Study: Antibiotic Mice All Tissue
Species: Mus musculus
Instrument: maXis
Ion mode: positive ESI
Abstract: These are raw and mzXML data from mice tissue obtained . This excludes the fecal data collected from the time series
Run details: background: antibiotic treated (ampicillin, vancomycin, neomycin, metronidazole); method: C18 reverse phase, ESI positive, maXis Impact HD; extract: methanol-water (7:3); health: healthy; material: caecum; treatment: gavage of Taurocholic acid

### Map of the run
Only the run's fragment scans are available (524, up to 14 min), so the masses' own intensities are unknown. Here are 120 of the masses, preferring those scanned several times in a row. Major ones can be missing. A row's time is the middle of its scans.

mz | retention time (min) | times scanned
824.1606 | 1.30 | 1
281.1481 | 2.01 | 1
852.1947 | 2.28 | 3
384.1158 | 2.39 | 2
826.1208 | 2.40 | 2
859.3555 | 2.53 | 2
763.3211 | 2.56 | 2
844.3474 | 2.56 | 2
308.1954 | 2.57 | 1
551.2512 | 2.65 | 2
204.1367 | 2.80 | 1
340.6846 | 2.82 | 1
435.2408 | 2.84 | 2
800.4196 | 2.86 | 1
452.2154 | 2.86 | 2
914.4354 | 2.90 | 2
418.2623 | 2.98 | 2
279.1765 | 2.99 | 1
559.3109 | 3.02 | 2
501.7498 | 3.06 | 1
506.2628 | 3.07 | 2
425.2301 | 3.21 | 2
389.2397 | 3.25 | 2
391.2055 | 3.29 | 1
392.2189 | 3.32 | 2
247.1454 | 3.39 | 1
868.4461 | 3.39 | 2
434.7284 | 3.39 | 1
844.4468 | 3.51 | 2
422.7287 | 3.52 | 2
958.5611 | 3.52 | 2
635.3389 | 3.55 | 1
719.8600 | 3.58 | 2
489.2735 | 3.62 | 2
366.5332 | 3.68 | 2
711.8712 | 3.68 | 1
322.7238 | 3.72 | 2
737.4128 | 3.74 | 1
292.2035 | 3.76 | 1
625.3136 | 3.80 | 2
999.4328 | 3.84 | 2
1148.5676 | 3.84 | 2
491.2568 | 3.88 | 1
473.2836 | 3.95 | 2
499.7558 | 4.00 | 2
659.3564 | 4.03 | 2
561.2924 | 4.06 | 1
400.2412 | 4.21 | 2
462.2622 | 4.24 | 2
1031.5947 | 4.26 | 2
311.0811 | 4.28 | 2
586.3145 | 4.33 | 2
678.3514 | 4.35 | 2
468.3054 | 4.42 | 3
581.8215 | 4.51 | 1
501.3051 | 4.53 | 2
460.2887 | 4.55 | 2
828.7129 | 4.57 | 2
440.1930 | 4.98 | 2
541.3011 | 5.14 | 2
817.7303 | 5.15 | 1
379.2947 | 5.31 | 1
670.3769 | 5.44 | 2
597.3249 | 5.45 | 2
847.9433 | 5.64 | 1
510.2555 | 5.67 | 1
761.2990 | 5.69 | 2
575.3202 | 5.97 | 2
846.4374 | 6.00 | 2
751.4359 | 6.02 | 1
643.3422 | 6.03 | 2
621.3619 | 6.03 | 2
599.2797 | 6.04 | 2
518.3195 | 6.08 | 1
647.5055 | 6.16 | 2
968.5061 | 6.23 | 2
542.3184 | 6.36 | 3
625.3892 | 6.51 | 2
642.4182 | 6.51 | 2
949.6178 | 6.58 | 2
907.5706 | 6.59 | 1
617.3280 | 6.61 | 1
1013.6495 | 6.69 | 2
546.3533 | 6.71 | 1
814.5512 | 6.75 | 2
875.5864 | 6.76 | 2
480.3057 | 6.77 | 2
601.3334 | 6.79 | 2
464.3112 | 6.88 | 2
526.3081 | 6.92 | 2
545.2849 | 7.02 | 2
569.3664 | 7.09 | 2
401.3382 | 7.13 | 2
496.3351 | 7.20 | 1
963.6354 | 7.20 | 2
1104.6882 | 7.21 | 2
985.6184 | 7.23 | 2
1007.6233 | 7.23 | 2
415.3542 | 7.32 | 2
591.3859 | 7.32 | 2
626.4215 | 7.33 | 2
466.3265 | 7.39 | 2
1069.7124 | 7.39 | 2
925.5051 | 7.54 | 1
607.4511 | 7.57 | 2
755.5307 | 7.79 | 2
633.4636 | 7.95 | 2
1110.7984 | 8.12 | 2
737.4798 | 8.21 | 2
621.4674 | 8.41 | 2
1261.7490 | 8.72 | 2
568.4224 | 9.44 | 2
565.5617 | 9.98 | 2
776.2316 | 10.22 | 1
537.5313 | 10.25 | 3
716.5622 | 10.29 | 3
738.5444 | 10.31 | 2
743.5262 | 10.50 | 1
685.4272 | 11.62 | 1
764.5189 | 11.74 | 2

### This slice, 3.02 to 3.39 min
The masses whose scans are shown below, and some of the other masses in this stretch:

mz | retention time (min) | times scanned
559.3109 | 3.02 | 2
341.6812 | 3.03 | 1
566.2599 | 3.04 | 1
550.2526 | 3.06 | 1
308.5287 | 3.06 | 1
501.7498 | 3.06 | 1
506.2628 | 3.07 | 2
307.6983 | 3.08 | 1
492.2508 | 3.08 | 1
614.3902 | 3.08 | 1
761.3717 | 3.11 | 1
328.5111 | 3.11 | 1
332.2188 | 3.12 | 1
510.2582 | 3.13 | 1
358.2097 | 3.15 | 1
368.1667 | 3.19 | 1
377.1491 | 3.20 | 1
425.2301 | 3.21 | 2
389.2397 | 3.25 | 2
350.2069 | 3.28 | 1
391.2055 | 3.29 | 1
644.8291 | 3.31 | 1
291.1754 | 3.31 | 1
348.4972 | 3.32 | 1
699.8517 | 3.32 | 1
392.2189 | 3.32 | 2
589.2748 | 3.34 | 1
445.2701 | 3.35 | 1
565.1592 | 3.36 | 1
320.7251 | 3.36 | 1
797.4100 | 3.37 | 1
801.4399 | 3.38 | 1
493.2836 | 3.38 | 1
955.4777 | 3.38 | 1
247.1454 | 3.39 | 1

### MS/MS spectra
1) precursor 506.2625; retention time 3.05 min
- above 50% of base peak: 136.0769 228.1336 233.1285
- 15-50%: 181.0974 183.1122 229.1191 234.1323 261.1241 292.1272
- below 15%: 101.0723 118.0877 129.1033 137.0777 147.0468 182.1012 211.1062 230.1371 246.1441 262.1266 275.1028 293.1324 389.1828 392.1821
C24H36N5O7+; most likely C24H35N5O7 as [M+H]+. No structure assigned.
Structure candidates for C24H35N5O7 [M+H]+, most likely first: CC(C)C(NC(=O)C(CCC(N)=O)NC(=O)C(Cc1ccc(O)cc1)NC(=O)C1CCCN1)C(=O)O (in silico), p=23% | other, p=77%
Annotated peaks: m/z 181.0974 C9H13N2O2+ | m/z 183.1122 C9H15N2O2+ | m/z 211.1062 C10H15N2O3+ | m/z 228.1336 C10H18N3O3+ | m/z 229.1191 C10H17N2O4+ | m/z 233.1285 C13H17N2O2+ | m/z 246.1441 C10H20N3O4+ | m/z 261.1241 C14H17N2O3+ | m/z 275.1028 C14H15N2O4+ | m/z 292.1272 C14H18N3O4+ | m/z 389.1828 C19H25N4O5+ (loss of C5H11NO2) | m/z 392.1821 C19H26N3O6+ (loss of C5H10N2O)

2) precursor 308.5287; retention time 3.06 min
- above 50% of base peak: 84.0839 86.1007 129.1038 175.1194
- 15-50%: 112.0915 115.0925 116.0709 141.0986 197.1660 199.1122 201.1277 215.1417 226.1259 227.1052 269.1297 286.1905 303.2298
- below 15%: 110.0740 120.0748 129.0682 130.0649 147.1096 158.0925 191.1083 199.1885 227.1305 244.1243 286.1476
Unknown.

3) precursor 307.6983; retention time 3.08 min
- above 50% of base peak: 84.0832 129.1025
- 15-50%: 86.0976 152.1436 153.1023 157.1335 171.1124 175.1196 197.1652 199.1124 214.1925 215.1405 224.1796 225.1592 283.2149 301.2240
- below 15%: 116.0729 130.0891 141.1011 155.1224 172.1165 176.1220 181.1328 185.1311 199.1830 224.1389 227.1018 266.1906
Not annotated.

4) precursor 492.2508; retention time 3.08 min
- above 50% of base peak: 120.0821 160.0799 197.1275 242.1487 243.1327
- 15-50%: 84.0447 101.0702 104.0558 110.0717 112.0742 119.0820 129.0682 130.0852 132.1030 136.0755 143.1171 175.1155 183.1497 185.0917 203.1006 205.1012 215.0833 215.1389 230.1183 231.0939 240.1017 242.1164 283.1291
Fragments with one fitting formula: 101.0702 C4H9N2O+, 84.0447 C4H6NO+.

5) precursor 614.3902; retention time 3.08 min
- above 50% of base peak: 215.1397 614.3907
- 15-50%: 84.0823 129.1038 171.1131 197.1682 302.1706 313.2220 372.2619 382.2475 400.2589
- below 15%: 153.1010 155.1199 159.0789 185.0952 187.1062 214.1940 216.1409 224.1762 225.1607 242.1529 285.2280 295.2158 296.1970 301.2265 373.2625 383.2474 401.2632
Ion formula probably C28H52N7O8+.
Annotated peaks: m/z 153.1010 C8H13N2O+ | m/z 171.1131 C8H15N2O2+ | m/z 185.0952 C13H13O+ | m/z 215.1397 C10H19N2O3+ | m/z 224.1762 C12H22N3O+ | m/z 225.1607 C12H21N2O2+ | m/z 242.1529 C16H20NO+ | m/z 285.2280 C14H29N4O2+ | m/z 295.2158 C20H27N2+ | m/z 296.1970 C15H26N3O3+ | m/z 301.2265 C19H29N2O+ | m/z 313.2220 C15H29N4O3+ | m/z 383.2474 C15H35N4O7+ | m/z 614.3907 C28H52N7O8+ (precursor)

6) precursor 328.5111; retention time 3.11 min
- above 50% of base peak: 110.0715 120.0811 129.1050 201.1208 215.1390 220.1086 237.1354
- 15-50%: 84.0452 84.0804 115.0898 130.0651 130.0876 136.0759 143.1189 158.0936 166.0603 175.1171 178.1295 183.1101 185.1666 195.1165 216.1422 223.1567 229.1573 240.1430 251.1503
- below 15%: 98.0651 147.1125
Fragments with one fitting formula: 120.0811 C8H10N+, 84.0804 C5H10N+, 84.0452 C4H6NO+.

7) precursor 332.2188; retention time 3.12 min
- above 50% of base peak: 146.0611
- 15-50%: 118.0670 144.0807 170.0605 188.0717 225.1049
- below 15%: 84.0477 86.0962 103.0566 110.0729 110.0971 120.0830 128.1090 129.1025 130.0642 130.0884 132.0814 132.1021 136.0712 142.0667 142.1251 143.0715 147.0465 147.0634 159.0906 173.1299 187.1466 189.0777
Ion formula probably C15H30N3O5+. The call may need more than this one scan.

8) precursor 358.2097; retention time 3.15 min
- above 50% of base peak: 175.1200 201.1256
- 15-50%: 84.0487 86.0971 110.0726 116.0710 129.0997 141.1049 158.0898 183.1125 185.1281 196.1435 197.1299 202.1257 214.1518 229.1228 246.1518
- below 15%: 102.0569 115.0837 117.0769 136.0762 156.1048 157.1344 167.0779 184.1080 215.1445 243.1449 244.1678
Fragments with one fitting formula: 157.1344 C8H17N2O+, 136.0762 C8H10NO+, 116.0710 C5H10NO2+, 86.0971 C5H12N+.

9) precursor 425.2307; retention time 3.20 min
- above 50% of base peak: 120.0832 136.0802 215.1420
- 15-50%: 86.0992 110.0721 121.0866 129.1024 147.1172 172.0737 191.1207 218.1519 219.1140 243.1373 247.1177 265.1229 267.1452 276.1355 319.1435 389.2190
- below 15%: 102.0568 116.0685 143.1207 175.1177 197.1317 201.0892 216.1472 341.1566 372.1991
Fragments with one fitting formula: 147.1172 C11H15+.

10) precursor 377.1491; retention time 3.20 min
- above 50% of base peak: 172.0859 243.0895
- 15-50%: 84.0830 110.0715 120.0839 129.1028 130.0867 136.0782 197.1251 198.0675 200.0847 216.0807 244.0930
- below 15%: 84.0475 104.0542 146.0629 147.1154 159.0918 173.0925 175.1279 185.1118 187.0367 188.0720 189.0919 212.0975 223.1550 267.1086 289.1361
Fragments with one fitting formula: 130.0867 C6H12NO2+, 129.1028 C6H13N2O+.

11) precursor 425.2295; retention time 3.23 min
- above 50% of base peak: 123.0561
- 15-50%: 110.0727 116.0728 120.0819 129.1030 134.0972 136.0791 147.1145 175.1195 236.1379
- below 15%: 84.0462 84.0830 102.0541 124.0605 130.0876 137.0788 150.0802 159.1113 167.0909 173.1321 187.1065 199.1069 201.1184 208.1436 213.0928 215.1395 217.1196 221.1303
Fragments with one fitting formula: 173.1321 C13H17+, 134.0972 C9H12N+, 129.1030 C6H13N2O+, 102.0541 C4H8NO2+.

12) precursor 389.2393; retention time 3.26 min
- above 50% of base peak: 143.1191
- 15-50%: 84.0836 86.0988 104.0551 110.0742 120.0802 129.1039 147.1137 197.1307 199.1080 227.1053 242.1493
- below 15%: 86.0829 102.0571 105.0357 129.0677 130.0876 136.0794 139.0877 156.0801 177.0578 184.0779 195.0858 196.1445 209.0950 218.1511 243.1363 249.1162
Ion formula probably C17H33N4O6+.

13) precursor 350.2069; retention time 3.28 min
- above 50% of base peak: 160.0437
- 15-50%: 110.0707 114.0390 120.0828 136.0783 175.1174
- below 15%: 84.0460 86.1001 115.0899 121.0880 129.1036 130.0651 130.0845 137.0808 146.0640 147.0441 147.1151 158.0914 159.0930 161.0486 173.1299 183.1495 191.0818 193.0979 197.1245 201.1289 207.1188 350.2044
Composition C18H28N3O4+; not identified further. This scan alone may not settle the call. Some main peaks are unassigned, so the spectrum may be mixed.

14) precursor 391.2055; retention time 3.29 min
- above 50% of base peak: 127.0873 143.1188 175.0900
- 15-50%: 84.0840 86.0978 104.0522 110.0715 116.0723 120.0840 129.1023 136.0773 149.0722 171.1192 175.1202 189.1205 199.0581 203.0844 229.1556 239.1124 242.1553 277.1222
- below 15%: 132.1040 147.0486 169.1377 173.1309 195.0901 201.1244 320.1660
Ion formula probably C17H31N2O8+. This scan alone may not settle the call.
Annotated peaks: m/z 127.0873 C6H11N2O+ | m/z 129.1023 C6H13N2O+ | m/z 143.1188 C7H15N2O+ | m/z 173.1309 C13H17+ | m/z 195.0901 C13H11N2+ | m/z 199.0581 C9H11O5+ (loss of C8H20N2O3) | m/z 201.1244 C9H17N2O3+ (loss of C8H14O5) | m/z 203.0844 C16H11+ | m/z 229.1556 C11H21N2O3+ (loss of C6H10O5) | m/z 239.1124 C9H19O7+ (loss of C8H12N2O) | m/z 242.1553 C16H20NO+

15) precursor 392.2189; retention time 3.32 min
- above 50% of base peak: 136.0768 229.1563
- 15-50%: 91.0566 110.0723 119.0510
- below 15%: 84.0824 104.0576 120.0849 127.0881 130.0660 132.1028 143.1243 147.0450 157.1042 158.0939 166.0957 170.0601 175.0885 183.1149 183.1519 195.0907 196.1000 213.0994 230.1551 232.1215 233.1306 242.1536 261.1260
Composition C20H30N3O5+; not identified further.

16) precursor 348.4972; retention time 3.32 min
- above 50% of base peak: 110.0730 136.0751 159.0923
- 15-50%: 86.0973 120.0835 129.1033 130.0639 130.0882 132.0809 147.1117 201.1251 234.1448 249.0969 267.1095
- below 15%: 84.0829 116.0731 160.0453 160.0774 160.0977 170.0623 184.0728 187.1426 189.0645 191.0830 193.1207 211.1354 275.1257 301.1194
Fragments with one fitting formula: 147.1117 C6H15N2O2+, 132.0809 C9H10N+, 86.0973 C5H12N+.

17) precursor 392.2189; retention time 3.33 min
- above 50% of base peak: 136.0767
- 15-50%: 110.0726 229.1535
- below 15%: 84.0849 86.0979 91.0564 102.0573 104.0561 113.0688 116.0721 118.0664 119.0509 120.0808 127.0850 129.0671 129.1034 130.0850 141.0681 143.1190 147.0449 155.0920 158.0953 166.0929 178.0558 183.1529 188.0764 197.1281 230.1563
Composition C20H30N3O5+; not identified further. This scan alone may not settle the call.

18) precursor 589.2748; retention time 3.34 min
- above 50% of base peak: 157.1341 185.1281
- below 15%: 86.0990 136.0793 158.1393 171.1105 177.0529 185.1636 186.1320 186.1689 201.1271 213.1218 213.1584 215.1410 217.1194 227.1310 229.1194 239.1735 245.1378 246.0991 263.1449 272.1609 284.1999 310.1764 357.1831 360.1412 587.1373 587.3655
Fragments with one fitting formula: 157.1341 C8H17N2O+. Ranked ion formulas (unconfirmed): C32H38FN6O2S+, score 0.23.

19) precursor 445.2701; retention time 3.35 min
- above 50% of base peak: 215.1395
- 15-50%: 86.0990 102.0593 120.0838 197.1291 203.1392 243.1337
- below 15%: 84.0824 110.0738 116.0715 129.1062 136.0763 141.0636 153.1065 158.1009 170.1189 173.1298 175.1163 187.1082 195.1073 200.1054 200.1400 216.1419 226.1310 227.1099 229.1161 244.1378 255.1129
Fragments with one fitting formula: 136.0763 C8H10NO+, 116.0715 C5H10NO2+.

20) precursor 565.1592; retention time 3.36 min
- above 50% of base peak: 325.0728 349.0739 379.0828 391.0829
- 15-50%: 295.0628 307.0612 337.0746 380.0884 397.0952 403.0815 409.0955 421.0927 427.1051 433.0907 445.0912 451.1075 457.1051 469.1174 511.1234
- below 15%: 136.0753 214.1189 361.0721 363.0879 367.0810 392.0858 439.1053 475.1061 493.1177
Composition C26H29O14+; not identified further.

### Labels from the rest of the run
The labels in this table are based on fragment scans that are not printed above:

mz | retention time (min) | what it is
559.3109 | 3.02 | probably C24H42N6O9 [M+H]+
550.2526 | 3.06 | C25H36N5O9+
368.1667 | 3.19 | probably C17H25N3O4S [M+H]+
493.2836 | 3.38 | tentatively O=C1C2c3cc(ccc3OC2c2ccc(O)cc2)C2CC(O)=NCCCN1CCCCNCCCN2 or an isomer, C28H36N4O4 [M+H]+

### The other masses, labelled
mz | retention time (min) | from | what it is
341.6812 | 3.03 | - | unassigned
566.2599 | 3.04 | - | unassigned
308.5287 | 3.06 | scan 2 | unassigned
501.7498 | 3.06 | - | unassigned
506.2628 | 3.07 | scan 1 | probably C24H35N5O7 [M+H]+
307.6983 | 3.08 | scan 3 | unassigned
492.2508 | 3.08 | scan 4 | unassigned
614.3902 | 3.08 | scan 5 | tentatively C28H52N7O8+
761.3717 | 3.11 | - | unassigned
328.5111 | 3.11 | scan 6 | unassigned
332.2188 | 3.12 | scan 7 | tentatively C15H30N3O5+
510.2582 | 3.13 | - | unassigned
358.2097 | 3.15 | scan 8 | unassigned
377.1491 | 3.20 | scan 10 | unassigned
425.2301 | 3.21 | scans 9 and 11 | unassigned
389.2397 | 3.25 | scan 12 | tentatively C17H33N4O6+
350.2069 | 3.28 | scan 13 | probably C18H28N3O4+ (the spectrum may be mixed)
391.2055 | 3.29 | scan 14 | tentatively C17H31N2O8+
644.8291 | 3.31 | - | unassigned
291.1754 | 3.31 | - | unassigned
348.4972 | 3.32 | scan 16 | unassigned
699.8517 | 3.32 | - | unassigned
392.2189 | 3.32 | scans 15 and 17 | probably C20H30N3O5+
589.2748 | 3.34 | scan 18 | unassigned
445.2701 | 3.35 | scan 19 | unassigned
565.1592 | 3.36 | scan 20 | probably C26H29O14+
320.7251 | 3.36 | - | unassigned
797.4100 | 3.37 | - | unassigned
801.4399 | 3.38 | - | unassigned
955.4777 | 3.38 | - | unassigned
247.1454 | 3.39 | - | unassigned